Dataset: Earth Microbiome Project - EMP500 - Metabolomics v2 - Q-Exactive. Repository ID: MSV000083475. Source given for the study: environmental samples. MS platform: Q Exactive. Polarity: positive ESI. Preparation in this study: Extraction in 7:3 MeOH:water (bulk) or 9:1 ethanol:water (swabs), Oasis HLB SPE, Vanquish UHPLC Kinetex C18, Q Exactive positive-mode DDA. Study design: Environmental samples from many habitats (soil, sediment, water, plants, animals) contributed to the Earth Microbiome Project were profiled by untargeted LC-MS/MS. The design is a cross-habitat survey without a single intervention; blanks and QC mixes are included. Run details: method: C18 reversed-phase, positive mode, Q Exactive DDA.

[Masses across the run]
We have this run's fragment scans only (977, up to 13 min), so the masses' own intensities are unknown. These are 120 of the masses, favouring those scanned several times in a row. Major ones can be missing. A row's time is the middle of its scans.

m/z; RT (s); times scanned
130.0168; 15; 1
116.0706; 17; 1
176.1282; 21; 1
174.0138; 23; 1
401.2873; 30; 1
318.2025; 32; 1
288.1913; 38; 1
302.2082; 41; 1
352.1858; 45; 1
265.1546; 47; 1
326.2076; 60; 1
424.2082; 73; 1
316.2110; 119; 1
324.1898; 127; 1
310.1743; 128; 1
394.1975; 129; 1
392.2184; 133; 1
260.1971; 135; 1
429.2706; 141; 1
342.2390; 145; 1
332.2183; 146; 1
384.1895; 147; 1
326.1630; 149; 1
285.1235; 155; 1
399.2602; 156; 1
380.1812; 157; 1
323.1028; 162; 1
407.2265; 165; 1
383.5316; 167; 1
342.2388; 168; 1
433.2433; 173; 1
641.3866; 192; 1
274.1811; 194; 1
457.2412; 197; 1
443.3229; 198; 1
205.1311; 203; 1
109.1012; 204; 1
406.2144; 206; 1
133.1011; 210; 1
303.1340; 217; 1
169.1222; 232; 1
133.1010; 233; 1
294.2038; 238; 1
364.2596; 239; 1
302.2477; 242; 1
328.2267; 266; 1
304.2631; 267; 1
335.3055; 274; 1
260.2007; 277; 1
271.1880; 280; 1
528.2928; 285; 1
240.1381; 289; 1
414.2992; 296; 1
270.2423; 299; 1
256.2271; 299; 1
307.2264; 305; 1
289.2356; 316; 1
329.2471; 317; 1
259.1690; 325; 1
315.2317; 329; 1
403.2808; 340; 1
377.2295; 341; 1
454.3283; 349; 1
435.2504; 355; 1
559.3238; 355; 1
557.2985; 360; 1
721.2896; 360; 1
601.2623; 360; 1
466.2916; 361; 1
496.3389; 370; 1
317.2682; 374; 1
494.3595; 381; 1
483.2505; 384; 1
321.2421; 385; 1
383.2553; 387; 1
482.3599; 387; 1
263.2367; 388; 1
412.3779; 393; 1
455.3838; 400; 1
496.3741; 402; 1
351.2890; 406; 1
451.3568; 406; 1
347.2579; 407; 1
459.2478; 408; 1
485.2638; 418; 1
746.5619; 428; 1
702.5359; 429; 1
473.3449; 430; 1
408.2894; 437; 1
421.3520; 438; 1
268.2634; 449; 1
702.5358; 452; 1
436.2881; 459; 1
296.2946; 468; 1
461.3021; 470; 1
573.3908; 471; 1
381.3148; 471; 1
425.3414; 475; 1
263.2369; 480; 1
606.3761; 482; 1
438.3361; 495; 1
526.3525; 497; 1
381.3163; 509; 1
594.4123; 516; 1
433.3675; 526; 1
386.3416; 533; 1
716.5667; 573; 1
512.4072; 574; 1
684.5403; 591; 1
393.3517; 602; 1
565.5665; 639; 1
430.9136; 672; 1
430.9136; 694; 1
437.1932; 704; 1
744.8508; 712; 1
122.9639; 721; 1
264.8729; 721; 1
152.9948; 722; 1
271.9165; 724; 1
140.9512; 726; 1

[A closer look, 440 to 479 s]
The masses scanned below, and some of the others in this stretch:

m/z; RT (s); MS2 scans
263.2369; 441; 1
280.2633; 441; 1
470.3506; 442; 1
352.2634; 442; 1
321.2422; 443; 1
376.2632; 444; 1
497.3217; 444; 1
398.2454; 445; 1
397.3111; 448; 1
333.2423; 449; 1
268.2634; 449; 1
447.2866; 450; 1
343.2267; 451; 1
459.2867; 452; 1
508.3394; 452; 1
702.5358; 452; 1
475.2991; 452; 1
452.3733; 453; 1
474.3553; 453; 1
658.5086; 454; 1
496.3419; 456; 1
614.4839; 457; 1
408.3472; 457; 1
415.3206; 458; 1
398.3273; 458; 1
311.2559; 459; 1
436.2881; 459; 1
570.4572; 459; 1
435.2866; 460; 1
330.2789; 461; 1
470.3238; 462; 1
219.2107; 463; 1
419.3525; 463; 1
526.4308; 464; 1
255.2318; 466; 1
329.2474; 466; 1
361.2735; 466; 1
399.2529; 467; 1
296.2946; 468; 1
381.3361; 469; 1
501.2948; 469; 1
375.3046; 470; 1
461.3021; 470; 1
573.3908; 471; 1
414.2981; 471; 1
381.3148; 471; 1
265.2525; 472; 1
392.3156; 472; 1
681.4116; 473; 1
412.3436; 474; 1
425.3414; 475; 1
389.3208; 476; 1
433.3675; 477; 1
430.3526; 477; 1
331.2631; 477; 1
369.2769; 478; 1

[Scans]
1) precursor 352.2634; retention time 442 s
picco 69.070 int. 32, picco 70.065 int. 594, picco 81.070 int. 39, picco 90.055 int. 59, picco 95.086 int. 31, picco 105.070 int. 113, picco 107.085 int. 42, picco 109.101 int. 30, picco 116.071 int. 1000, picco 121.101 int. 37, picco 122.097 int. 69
Best ion formula, uncertain: C24H34NO+. Another ion of the same compound would help confirm this. Some main peaks are unassigned, so the spectrum may be mixed.

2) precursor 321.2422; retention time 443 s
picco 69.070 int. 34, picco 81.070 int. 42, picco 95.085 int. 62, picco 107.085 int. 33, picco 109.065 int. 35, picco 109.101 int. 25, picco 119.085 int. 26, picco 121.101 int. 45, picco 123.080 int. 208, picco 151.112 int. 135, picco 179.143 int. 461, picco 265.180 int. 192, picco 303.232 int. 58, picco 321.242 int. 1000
The ion is C20H33O3+. Confidence 1.00.
Annotated peaks:
- 321.242 = precursor
- 303.232 = C20H31O2+ (H2O lost)
- 265.180 = C16H25O3+ (C4H8 lost)
- 179.143 = C12H19O+
- 151.112 = C10H15O+
- 123.080 = C8H11O+
- 121.101 = C9H13+
- 119.085 = C9H11+
- 109.101 = C8H13+
- 109.065 = C7H9O+
- 107.085 = C8H11+
- 95.085 = C7H11+
- 81.070 = C6H9+
- 69.070 = C5H9+

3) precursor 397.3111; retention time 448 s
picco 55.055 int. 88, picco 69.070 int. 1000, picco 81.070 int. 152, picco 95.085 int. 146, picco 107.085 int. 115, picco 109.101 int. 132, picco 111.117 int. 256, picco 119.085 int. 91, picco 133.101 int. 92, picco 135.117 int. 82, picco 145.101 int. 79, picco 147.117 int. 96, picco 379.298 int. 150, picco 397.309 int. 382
The ion is C27H41O2+. Confidence 1.00. Likely class: Steroids and steroid derivatives.
Annotated peaks:
- 397.309 = precursor
- 147.117 = C11H15+
- 145.101 = C11H13+
- 135.117 = C10H15+
- 133.101 = C10H13+
- 119.085 = C9H11+
- 111.117 = C8H15+
- 109.101 = C8H13+
- 107.085 = C8H11+
- 95.085 = C7H11+
- 81.070 = C6H9+
- 69.070 = C5H9+
- 55.055 = C4H7+

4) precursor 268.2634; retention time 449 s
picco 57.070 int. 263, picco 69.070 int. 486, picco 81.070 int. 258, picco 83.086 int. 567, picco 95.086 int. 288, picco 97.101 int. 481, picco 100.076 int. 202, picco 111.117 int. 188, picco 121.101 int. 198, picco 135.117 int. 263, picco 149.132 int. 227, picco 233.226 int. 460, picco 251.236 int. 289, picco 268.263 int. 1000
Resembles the [M+H]+ spectrum of FA 18:1 amide (m/z 282.2791); the precursor differs by -CH2. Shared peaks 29, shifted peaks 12. Ion C17H34NO+, neutral C17H33NO. Probably one CH2 fewer (demethylated form or lower homolog); the site is not known.
Annotated peaks:
- 268.263 = precursor
- 251.236 = C17H31O+ (NH3 lost)
- 233.226 = C17H29+ (H2O + NH3 lost)
- 135.117 = C10H15+
- 121.101 = C9H13+
- 111.117 = C8H15+
- 100.076 = C5H10NO+
- 97.101 = C7H13+
- 95.086 = C7H11+
- 83.086 = C6H11+
- 81.070 = C6H9+
- 69.070 = C5H9+
- 57.070 = C4H9+

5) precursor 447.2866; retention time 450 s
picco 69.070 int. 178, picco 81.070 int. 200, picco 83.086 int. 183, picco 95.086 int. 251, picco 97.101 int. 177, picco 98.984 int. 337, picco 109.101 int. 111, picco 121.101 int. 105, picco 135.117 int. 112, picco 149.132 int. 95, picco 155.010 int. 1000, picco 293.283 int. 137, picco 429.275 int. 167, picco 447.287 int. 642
The ion is C28H40NaO3+. Another ion of the same compound would help confirm this. Confidence 0.92.
Annotated peaks:
- 447.287 = precursor
- 429.275 = C28H38NaO2+ (H2O lost)
- 293.283 = C20H37O+
- 149.132 = C11H17+
- 135.117 = C10H15+
- 121.101 = C9H13+
- 109.101 = C8H13+
- 97.101 = C7H13+
- 95.086 = C7H11+
- 83.086 = C6H11+
- 81.070 = C6H9+
- 69.070 = C5H9+

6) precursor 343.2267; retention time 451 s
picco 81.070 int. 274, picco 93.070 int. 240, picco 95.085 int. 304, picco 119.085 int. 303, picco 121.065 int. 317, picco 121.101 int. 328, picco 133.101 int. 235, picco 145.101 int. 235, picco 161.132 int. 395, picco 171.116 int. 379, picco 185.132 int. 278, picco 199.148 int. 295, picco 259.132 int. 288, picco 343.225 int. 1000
The ion is C22H31O3+. Confidence 0.99.
Annotated peaks:
- 343.225 = precursor
- 259.132 = C16H19O3+ (C6H12 lost)
- 199.148 = C15H19+
- 185.132 = C14H17+
- 171.116 = C13H15+
- 161.132 = C12H17+
- 145.101 = C11H13+
- 133.101 = C10H13+
- 121.101 = C9H13+
- 121.065 = C8H9O+
- 119.085 = C9H11+
- 95.085 = C7H11+
- 93.070 = C7H9+
- 81.070 = C6H9+

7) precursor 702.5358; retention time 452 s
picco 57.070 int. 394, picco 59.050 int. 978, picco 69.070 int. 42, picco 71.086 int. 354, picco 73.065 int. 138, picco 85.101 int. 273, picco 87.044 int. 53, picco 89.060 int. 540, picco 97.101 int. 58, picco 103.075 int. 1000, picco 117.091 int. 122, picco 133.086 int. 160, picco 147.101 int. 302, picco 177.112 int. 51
C35H76NO12+; most likely C35H72O12 as [M+NH4]+. No structure assigned. Confidence 0.98. Likely class: Organooxygen compounds.
Structure candidates for C35H72O12 [M+NH4]+, most likely first:
- CCCCCCCCCCCCOCCOCCOCCOCCOCCOCCOCCOCCOCCOCCOCCOC: 0.50
- not listed: 0.50
Annotated peaks:
- 177.112 = C8H17O4+
- 147.101 = C7H15O3+
- 133.086 = C6H13O3+
- 117.091 = C6H13O2+
- 103.075 = C5H11O2+
- 97.101 = C7H13+
- 89.060 = C4H9O2+
- 87.044 = C4H7O2+
- 85.101 = C6H13+
- 73.065 = C4H9O+
- 71.086 = C5H11+
- 69.070 = C5H9+
- 59.050 = C3H7O+
- 57.070 = C4H9+

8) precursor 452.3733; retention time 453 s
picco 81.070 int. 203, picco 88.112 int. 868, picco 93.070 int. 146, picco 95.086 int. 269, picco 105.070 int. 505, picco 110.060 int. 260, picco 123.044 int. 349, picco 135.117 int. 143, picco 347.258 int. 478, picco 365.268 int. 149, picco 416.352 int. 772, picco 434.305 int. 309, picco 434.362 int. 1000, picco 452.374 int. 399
The ion is C27H50NO4+. Confidence 0.99.
Annotated peaks:
- 452.374 = precursor
- 434.362 = C27H48NO3+ (H2O lost)
- 416.352 = C27H46NO2+ (2 H2O lost)
- 365.268 = C22H37O4+ (C5H13N lost)
- 135.117 = C10H15+
- 123.044 = C7H7O2+
- 110.060 = C6H8NO+
- 105.070 = C8H9+
- 95.086 = C7H11+
- 93.070 = C7H9+
- 88.112 = C5H14N+
- 81.070 = C6H9+

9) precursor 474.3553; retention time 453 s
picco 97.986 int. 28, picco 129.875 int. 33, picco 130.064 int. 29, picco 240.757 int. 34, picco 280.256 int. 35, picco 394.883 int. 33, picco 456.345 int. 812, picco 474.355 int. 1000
Best ion formula, uncertain: C27H49NNaO4+. Confidence 0.71.
Annotated peaks:
- 474.355 = precursor
- 456.345 = C27H47NNaO3+ (H2O lost)

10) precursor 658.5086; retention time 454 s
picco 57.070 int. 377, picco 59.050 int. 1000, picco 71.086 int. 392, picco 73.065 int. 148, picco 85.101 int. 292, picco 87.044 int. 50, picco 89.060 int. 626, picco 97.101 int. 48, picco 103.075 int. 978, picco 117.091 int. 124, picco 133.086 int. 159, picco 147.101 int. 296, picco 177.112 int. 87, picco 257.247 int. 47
C33H72NO11+; most likely C33H68O11 as [M+NH4]+. No structure assigned. Confidence 1.00.
Structure candidates for C33H68O11 [M+NH4]+, most likely first:
- CCCCCCCCCCCCOCCOCCOCCOCCOCCOCCOCCOCCOCCOCCOC: 0.50
- CCCCCCCCCCCCOCCOCCCOCCOCCOCCOCCOCCOCCOCCOCCO: 0.07
- CCCCCCCCCCCCOCCOCCOCCOCCOCCOCCOCCOCCOCCOCCCO: 0.03
- not listed: 0.40
Annotated peaks:
- 257.247 = C16H33O2+
- 177.112 = C8H17O4+
- 147.101 = C7H15O3+
- 133.086 = C6H13O3+
- 117.091 = C6H13O2+
- 103.075 = C5H11O2+
- 97.101 = C7H13+
- 89.060 = C4H9O2+
- 87.044 = C4H7O2+
- 85.101 = C6H13+
- 73.065 = C4H9O+
- 71.086 = C5H11+
- 59.050 = C3H7O+
- 57.070 = C4H9+

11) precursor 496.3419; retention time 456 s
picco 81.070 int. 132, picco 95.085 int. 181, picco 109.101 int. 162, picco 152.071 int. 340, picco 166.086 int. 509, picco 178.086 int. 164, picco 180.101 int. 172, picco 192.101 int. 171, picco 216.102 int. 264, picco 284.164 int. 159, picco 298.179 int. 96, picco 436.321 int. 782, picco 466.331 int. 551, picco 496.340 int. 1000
The ion is C31H46NO4+. Confidence 0.99.
Annotated peaks:
- 496.340 = precursor
- 466.331 = C30H44NO3+ (CH2O lost)
- 436.321 = C29H42NO2+ (C2H4O2 lost)
- 298.179 = C19H24NO2+
- 284.164 = C18H22NO2+
- 216.102 = C13H14NO2+
- 192.101 = C11H14NO2+
- 180.101 = C10H14NO2+
- 178.086 = C10H12NO2+
- 166.086 = C9H12NO2+
- 152.071 = C8H10NO2+
- 109.101 = C8H13+
- 95.085 = C7H11+
- 81.070 = C6H9+

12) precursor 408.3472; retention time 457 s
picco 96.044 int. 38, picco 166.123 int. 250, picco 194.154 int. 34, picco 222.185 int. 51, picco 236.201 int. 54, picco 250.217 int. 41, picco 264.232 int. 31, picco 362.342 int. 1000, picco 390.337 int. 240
C25H46NO3+; most likely C25H45NO3 as [M+H]+. No structure assigned. Confidence 0.98. Likely class: Prenol lipids.
Annotated peaks:
- 390.337 = C25H44NO2+ (H2O lost)
- 362.342 = C24H44NO+ (CH2O2 lost)
- 250.217 = C16H28NO+
- 236.201 = C15H26NO+
- 222.185 = C14H24NO+
- 166.123 = C10H16NO+

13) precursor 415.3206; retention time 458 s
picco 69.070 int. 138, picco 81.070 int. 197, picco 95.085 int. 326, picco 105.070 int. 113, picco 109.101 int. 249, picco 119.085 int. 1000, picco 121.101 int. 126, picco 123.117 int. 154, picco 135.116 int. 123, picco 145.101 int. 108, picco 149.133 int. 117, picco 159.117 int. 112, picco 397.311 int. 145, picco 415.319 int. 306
The ion is C27H43O3+. Confidence 0.99.
Annotated peaks:
- 415.319 = precursor
- 397.311 = C27H41O2+ (H2O lost)
- 159.117 = C12H15+
- 149.133 = C11H17+
- 145.101 = C11H13+
- 135.116 = C10H15+
- 123.117 = C9H15+
- 121.101 = C9H13+
- 119.085 = C9H11+
- 109.101 = C8H13+
- 105.070 = C8H9+
- 95.085 = C7H11+
- 81.070 = C6H9+
- 69.070 = C5H9+

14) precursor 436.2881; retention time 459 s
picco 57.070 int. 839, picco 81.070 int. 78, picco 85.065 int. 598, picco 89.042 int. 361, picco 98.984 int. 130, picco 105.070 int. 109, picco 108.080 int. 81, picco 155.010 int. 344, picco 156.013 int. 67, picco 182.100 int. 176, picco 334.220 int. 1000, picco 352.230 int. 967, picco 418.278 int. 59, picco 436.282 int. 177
Best ion formula, uncertain: C25H42NO3S+. Confidence 0.77.
Annotated peaks:
- 418.278 = C25H40NO2S+ (H2O lost)
- 352.230 = C20H34NO2S+ (C5H8O lost)
- 334.220 = C20H32NOS+
- 182.100 = C10H16NS+
- 108.080 = C7H10N+
- 105.070 = C8H9+
- 89.042 = C4H9S+
- 85.065 = C5H9O+
- 81.070 = C6H9+
- 57.070 = C4H9+

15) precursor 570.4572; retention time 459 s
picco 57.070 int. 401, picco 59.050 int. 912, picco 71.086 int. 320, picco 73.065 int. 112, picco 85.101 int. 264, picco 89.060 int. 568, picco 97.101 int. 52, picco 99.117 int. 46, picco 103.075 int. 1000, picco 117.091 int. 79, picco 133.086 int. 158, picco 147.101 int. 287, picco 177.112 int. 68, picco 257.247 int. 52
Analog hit: Polidocanol | CCCCCCCCCCCCOCCOCCOCCOCCOCCOCCOCCOCCOCCO | [M+NH4]+ | delta -30.0106 | -CH2O. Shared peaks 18, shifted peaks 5. Ion C29H64NO9+, neutral C29H60O9. The formula is firmer than the structure.
Annotated peaks:
- 257.247 = C16H33O2+
- 177.112 = C8H17O4+
- 147.101 = C7H15O3+
- 133.086 = C6H13O3+
- 117.091 = C6H13O2+
- 103.075 = C5H11O2+
- 99.117 = C7H15+
- 97.101 = C7H13+
- 89.060 = C4H9O2+
- 85.101 = C6H13+
- 73.065 = C4H9O+
- 71.086 = C5H11+
- 59.050 = C3H7O+
- 57.070 = C4H9+

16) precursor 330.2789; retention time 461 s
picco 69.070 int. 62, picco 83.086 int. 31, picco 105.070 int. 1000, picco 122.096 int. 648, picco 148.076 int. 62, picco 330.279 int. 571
The ion is C22H36NO+. Confidence 1.00.
Annotated peaks:
- 330.279 = precursor
- 148.076 = C9H10NO+
- 122.096 = C8H12N+
- 105.070 = C8H9+
- 69.070 = C5H9+

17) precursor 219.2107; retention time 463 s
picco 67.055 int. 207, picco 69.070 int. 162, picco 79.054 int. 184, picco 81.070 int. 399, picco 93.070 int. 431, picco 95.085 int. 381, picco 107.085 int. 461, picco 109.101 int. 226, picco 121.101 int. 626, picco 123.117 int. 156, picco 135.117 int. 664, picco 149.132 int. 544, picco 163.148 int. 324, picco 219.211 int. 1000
The ion is C16H27+. Confidence 1.00.
Annotated peaks:
- 219.211 = precursor
- 163.148 = C12H19+ (C4H8 lost)
- 149.132 = C11H17+ (C5H10 lost)
- 135.117 = C10H15+ (C6H12 lost)
- 123.117 = C9H15+ (C7H12 lost)
- 121.101 = C9H13+ (C7H14 lost)
- 109.101 = C8H13+
- 107.085 = C8H11+
- 95.085 = C7H11+
- 93.070 = C7H9+
- 81.070 = C6H9+
- 79.054 = C6H7+
- 69.070 = C5H9+
- 67.055 = C5H7+

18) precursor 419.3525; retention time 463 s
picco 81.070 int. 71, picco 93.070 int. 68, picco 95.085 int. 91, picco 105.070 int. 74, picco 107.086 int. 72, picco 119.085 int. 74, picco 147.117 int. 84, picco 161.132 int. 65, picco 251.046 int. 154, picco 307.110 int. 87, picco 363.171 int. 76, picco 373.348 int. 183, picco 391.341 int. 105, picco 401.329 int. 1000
Best ion formula, uncertain: C27H47O3+.

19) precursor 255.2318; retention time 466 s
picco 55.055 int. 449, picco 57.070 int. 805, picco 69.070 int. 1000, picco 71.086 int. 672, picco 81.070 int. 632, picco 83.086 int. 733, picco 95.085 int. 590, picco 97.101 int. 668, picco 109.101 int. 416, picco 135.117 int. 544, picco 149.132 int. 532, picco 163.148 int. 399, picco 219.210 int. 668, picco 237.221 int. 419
The ion is C16H31O2+. Confidence 1.00.
Annotated peaks:
- 237.221 = C16H29O+ (H2O lost)
- 219.210 = C16H27+ (2 H2O lost)
- 135.117 = C10H15+
- 109.101 = C8H13+
- 97.101 = C7H13+
- 95.085 = C7H11+
- 83.086 = C6H11+
- 81.070 = C6H9+
- 71.086 = C5H11+
- 69.070 = C5H9+
- 57.070 = C4H9+
- 55.055 = C4H7+

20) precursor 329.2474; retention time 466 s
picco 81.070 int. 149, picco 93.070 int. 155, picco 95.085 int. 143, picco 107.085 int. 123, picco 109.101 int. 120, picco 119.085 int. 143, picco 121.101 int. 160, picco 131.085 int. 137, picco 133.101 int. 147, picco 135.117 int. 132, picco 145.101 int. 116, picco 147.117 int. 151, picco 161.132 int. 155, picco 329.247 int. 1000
The ion is C22H33O2+. Confidence 1.00. Likely class: Fatty Acyls.
Annotated peaks:
- 329.247 = precursor
- 161.132 = C12H17+
- 147.117 = C11H15+
- 145.101 = C11H13+
- 135.117 = C10H15+
- 133.101 = C10H13+
- 131.085 = C10H11+
- 121.101 = C9H13+
- 119.085 = C9H11+
- 109.101 = C8H13+
- 107.085 = C8H11+
- 95.085 = C7H11+
- 93.070 = C7H9+
- 81.070 = C6H9+

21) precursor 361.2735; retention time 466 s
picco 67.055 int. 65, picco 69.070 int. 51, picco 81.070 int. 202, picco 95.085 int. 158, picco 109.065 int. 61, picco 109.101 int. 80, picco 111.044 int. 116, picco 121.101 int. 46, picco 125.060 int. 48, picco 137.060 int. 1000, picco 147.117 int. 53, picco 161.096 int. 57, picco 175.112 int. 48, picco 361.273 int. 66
The ion is C23H37O3+. Confidence 0.99.
Annotated peaks:
- 361.273 = precursor
- 175.112 = C12H15O+
- 161.096 = C11H13O+
- 147.117 = C11H15+
- 137.060 = C8H9O2+
- 125.060 = C7H9O2+
- 121.101 = C9H13+
- 111.044 = C6H7O2+
- 109.101 = C8H13+
- 109.065 = C7H9O+
- 95.085 = C7H11+
- 81.070 = C6H9+
- 69.070 = C5H9+
- 67.055 = C5H7+

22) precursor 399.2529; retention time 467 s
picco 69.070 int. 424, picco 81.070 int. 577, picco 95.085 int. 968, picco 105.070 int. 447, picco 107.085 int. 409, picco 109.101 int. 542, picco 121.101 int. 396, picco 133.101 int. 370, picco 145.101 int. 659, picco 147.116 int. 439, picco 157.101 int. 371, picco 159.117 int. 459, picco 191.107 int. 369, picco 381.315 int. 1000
Best ion formula, uncertain: C25H35O4+. Confidence 0.85.
Structure candidates for C25H36O5 [M+H-H2O]+, most likely first:
- manoalide, CC(=CCCC1=CCC(C2=CC(=O)OC2O)OC1O)CCC1=C(C)CCCC1(C)C: 0.10
- not listed: 0.90
Annotated peaks:
- 191.107 = C12H15O2+
- 159.117 = C12H15+
- 157.101 = C12H13+
- 147.116 = C11H15+
- 145.101 = C11H13+
- 133.101 = C10H13+
- 121.101 = C9H13+
- 109.101 = C8H13+
- 107.085 = C8H11+
- 105.070 = C8H9+
- 95.085 = C7H11+
- 81.070 = C6H9+
- 69.070 = C5H9+

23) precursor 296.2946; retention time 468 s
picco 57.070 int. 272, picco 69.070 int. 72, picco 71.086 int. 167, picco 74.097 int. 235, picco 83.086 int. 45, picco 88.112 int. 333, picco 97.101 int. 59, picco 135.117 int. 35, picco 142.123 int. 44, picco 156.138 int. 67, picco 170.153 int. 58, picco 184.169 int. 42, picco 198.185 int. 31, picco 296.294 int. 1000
The ion is C19H38NO+. Confidence 1.00.
Annotated peaks:
- 296.294 = precursor
- 198.185 = C12H24NO+ (C7H14 lost)
- 184.169 = C11H22NO+
- 170.153 = C10H20NO+
- 156.138 = C9H18NO+
- 142.123 = C8H16NO+
- 135.117 = C10H15+
- 97.101 = C7H13+
- 88.112 = C5H14N+
- 83.086 = C6H11+
- 74.097 = C4H12N+
- 71.086 = C5H11+
- 69.070 = C5H9+
- 57.070 = C4H9+

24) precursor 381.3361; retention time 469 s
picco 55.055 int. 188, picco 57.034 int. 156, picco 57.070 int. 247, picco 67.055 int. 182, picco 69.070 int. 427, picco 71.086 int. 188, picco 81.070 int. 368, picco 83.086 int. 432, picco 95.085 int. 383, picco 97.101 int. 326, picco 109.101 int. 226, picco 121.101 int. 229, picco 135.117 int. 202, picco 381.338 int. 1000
The ion is C24H45O3+. Confidence 0.99.
Annotated peaks:
- 381.338 = precursor
- 135.117 = C10H15+
- 121.101 = C9H13+
- 109.101 = C8H13+
- 97.101 = C7H13+
- 95.085 = C7H11+
- 83.086 = C6H11+
- 81.070 = C6H9+
- 71.086 = C5H11+
- 69.070 = C5H9+
- 67.055 = C5H7+
- 57.070 = C4H9+
- 57.034 = C3H5O+
- 55.055 = C4H7+

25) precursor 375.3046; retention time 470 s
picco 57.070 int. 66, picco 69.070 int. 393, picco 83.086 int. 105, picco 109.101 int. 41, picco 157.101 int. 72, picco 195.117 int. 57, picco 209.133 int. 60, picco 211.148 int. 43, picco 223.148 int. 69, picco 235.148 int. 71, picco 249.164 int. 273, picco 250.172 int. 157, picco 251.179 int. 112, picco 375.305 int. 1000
The ion is C28H39+. Confidence 1.00.
Annotated peaks:
- 375.305 = precursor
- 251.179 = C19H23+
- 250.172 = C19H22+•
- 249.164 = C19H21+
- 235.148 = C18H19+
- 223.148 = C17H19+
- 211.148 = C16H19+
- 209.133 = C16H17+
- 195.117 = C15H15+
- 157.101 = C12H13+
- 109.101 = C8H13+
- 83.086 = C6H11+
- 69.070 = C5H9+
- 57.070 = C4H9+

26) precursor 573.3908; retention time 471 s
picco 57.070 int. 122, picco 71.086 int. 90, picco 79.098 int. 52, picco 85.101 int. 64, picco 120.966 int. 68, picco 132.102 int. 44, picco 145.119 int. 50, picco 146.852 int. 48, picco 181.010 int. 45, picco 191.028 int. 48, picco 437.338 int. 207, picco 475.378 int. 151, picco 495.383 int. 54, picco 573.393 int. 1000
Low-mass fragments fit 132.102 C6H14NO2+, 85.101 C6H13+, 71.086 C5H11+, 57.070 C4H9+. No confident formula. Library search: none.

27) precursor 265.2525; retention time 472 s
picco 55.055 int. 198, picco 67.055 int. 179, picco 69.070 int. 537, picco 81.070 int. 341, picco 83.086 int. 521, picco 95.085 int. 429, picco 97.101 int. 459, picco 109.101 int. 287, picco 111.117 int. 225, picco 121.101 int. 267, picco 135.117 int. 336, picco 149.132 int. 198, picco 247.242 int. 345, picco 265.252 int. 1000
The ion is C18H33O+. Confidence 1.00.
Annotated peaks:
- 265.252 = precursor
- 247.242 = C18H31+ (H2O lost)
- 149.132 = C11H17+
- 135.117 = C10H15+
- 121.101 = C9H13+
- 111.117 = C8H15+
- 109.101 = C8H13+
- 97.101 = C7H13+
- 95.085 = C7H11+
- 83.086 = C6H11+
- 81.070 = C6H9+
- 69.070 = C5H9+
- 67.055 = C5H7+
- 55.055 = C4H7+

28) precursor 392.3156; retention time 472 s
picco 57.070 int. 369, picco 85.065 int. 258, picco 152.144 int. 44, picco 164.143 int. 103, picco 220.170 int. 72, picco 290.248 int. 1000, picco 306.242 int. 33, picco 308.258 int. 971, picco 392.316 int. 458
C24H42NO3+; most likely C24H41NO3 as [M+H]+. No structure assigned. Confidence 0.91.
Annotated peaks:
- 392.316 = precursor
- 308.258 = C19H34NO2+ (C5H8O lost)
- 290.248 = C19H32NO+
- 220.170 = C14H22NO+
- 164.143 = C11H18N+
- 152.144 = C10H18N+
- 85.065 = C5H9O+
- 57.070 = C4H9+

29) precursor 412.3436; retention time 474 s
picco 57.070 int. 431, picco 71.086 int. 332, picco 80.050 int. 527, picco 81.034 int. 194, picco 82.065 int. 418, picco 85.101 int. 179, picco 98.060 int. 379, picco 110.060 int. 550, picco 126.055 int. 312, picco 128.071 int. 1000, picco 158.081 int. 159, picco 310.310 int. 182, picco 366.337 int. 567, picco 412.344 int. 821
Tentative formulas, best first: C24H46NO4+ 0.89. The first would be C24H45NO4 as [M+H]+. Under C24H46NO4+: peaks explained: 366.337 C23H44NO2+, 310.310 C20H40NO+, 158.081 C7H12NO3+, 128.071 C6H10NO2+, 126.055 C6H8NO2+, 110.060 C6H8NO+, 98.060 C5H8NO+, 85.101 C6H13+, 82.065 C5H8N+, 81.034 C5H5O+, 80.050 C5H6N+, 71.086 C5H11+, 57.070 C4H9+. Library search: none.

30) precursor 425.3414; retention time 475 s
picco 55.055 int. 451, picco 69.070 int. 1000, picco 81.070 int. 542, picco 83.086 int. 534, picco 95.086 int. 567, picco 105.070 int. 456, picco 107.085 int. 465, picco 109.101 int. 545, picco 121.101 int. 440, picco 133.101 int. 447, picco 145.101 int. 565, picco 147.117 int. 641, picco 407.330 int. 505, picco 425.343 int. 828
The ion is C29H45O2+. Confidence 1.00.
Annotated peaks:
- 425.343 = precursor
- 407.330 = C29H43O+ (H2O lost)
- 147.117 = C11H15+
- 145.101 = C11H13+
- 133.101 = C10H13+
- 121.101 = C9H13+
- 109.101 = C8H13+
- 107.085 = C8H11+
- 105.070 = C8H9+
- 95.086 = C7H11+
- 83.086 = C6H11+
- 81.070 = C6H9+
- 69.070 = C5H9+
- 55.055 = C4H7+

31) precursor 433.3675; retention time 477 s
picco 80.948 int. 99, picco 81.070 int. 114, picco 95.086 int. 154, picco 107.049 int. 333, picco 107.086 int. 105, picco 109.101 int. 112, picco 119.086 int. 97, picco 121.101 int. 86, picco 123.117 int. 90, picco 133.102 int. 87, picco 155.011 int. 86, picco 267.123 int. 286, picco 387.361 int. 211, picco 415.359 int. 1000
The ion is C28H49O3+.

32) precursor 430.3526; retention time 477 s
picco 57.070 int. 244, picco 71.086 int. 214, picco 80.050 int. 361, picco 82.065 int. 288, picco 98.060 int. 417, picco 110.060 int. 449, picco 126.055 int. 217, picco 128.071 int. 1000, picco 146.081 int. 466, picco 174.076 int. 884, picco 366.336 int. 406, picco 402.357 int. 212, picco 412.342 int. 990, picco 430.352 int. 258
C24H48NO5+; most likely C24H47NO5 as [M+H]+. No structure assigned. Confidence 0.91.
Annotated peaks:
- 430.352 = precursor
- 412.342 = C24H46NO4+ (H2O lost)
- 402.357 = C23H48NO4+ (CO lost)
- 366.336 = C23H44NO2+ (CH2O2 + H2O lost)
- 174.076 = C7H12NO4+
- 146.081 = C6H12NO3+
- 128.071 = C6H10NO2+
- 126.055 = C6H8NO2+
- 110.060 = C6H8NO+
- 98.060 = C5H8NO+
- 82.065 = C5H8N+
- 80.050 = C5H6N+
- 71.086 = C5H11+
- 57.070 = C4H9+

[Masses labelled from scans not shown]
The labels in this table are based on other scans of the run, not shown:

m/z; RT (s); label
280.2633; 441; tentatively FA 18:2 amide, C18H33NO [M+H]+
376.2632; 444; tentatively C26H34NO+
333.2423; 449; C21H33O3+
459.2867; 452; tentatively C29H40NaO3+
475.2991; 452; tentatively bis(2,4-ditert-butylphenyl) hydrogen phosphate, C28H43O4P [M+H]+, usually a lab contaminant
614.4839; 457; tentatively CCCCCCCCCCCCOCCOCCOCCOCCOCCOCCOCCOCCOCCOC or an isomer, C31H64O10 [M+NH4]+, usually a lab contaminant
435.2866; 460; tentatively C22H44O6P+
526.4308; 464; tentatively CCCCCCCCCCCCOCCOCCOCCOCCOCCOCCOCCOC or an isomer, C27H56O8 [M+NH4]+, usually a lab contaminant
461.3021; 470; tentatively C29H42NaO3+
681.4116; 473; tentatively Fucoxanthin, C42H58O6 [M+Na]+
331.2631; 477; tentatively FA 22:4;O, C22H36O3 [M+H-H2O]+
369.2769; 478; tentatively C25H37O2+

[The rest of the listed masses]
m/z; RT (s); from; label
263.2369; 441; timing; probably [M+H-NH3]+ of the molecule that gives 280.2633 (tentatively FA 18:2 amide)
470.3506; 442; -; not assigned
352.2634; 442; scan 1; tentatively C24H34NO+ (the spectrum may be mixed)
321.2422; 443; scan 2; C20H33O3+
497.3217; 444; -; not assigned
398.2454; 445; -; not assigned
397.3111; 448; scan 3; C27H41O2+
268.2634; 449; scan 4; probably C17H33NO [M+H]+
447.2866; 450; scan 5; probably C28H40NaO3+
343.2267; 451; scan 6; C22H31O3+
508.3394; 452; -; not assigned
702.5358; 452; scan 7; probably C35H72O12 [M+NH4]+, in a PEG-type series, so probably a contaminant
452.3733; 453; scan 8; C27H50NO4+
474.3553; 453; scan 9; tentatively C27H49NNaO4+
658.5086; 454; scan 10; probably C33H68O11 [M+NH4]+, in a PEG-type series, so probably a contaminant
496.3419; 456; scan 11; C31H46NO4+
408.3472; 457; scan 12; probably C25H45NO3 [M+H]+
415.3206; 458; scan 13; C27H43O3+
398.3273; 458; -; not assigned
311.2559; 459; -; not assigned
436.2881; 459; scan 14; tentatively C25H42NO3S+
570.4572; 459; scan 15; probably C29H60O9 [M+NH4]+, in a PEG-type series, so probably a contaminant
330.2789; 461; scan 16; C22H36NO+
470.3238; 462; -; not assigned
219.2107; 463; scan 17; C16H27+
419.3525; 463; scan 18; tentatively C27H47O3+
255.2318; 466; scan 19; C16H31O2+
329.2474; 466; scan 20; C22H33O2+
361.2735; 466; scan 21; C23H37O3+
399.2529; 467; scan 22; tentatively C25H35O4+
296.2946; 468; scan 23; C19H38NO+
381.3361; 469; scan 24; C24H45O3+
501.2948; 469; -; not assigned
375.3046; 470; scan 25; C28H39+
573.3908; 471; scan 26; not assigned
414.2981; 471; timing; probably [M+Na]+ of the molecule that gives 392.3156 (C24H41NO3)
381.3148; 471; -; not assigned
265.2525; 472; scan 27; C18H33O+
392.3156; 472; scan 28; probably C24H41NO3 [M+H]+
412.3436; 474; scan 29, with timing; probably [M+H-H2O]+ of the molecule that gives 430.3526 (C24H47NO5)
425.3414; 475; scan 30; C29H45O2+
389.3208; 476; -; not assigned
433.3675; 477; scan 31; probably C28H49O3+
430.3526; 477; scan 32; probably C24H47NO5 [M+H]+

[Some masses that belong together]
- At 441 s, 2 masses probably come from one molecule, tentatively FA 18:2 amide (C18H33NO): 280.2633 [M+H]+ and 263.2369 [M+H-NH3]+.
- At 472 s, 2 masses probably come from one molecule, C24H41NO3: 392.3156 [M+H]+ and 414.2981 [M+Na]+.
- At 477 s, 2 masses probably come from one molecule, C24H47NO5: 430.3526 [M+H]+ and 412.3436 [M+H-H2O]+.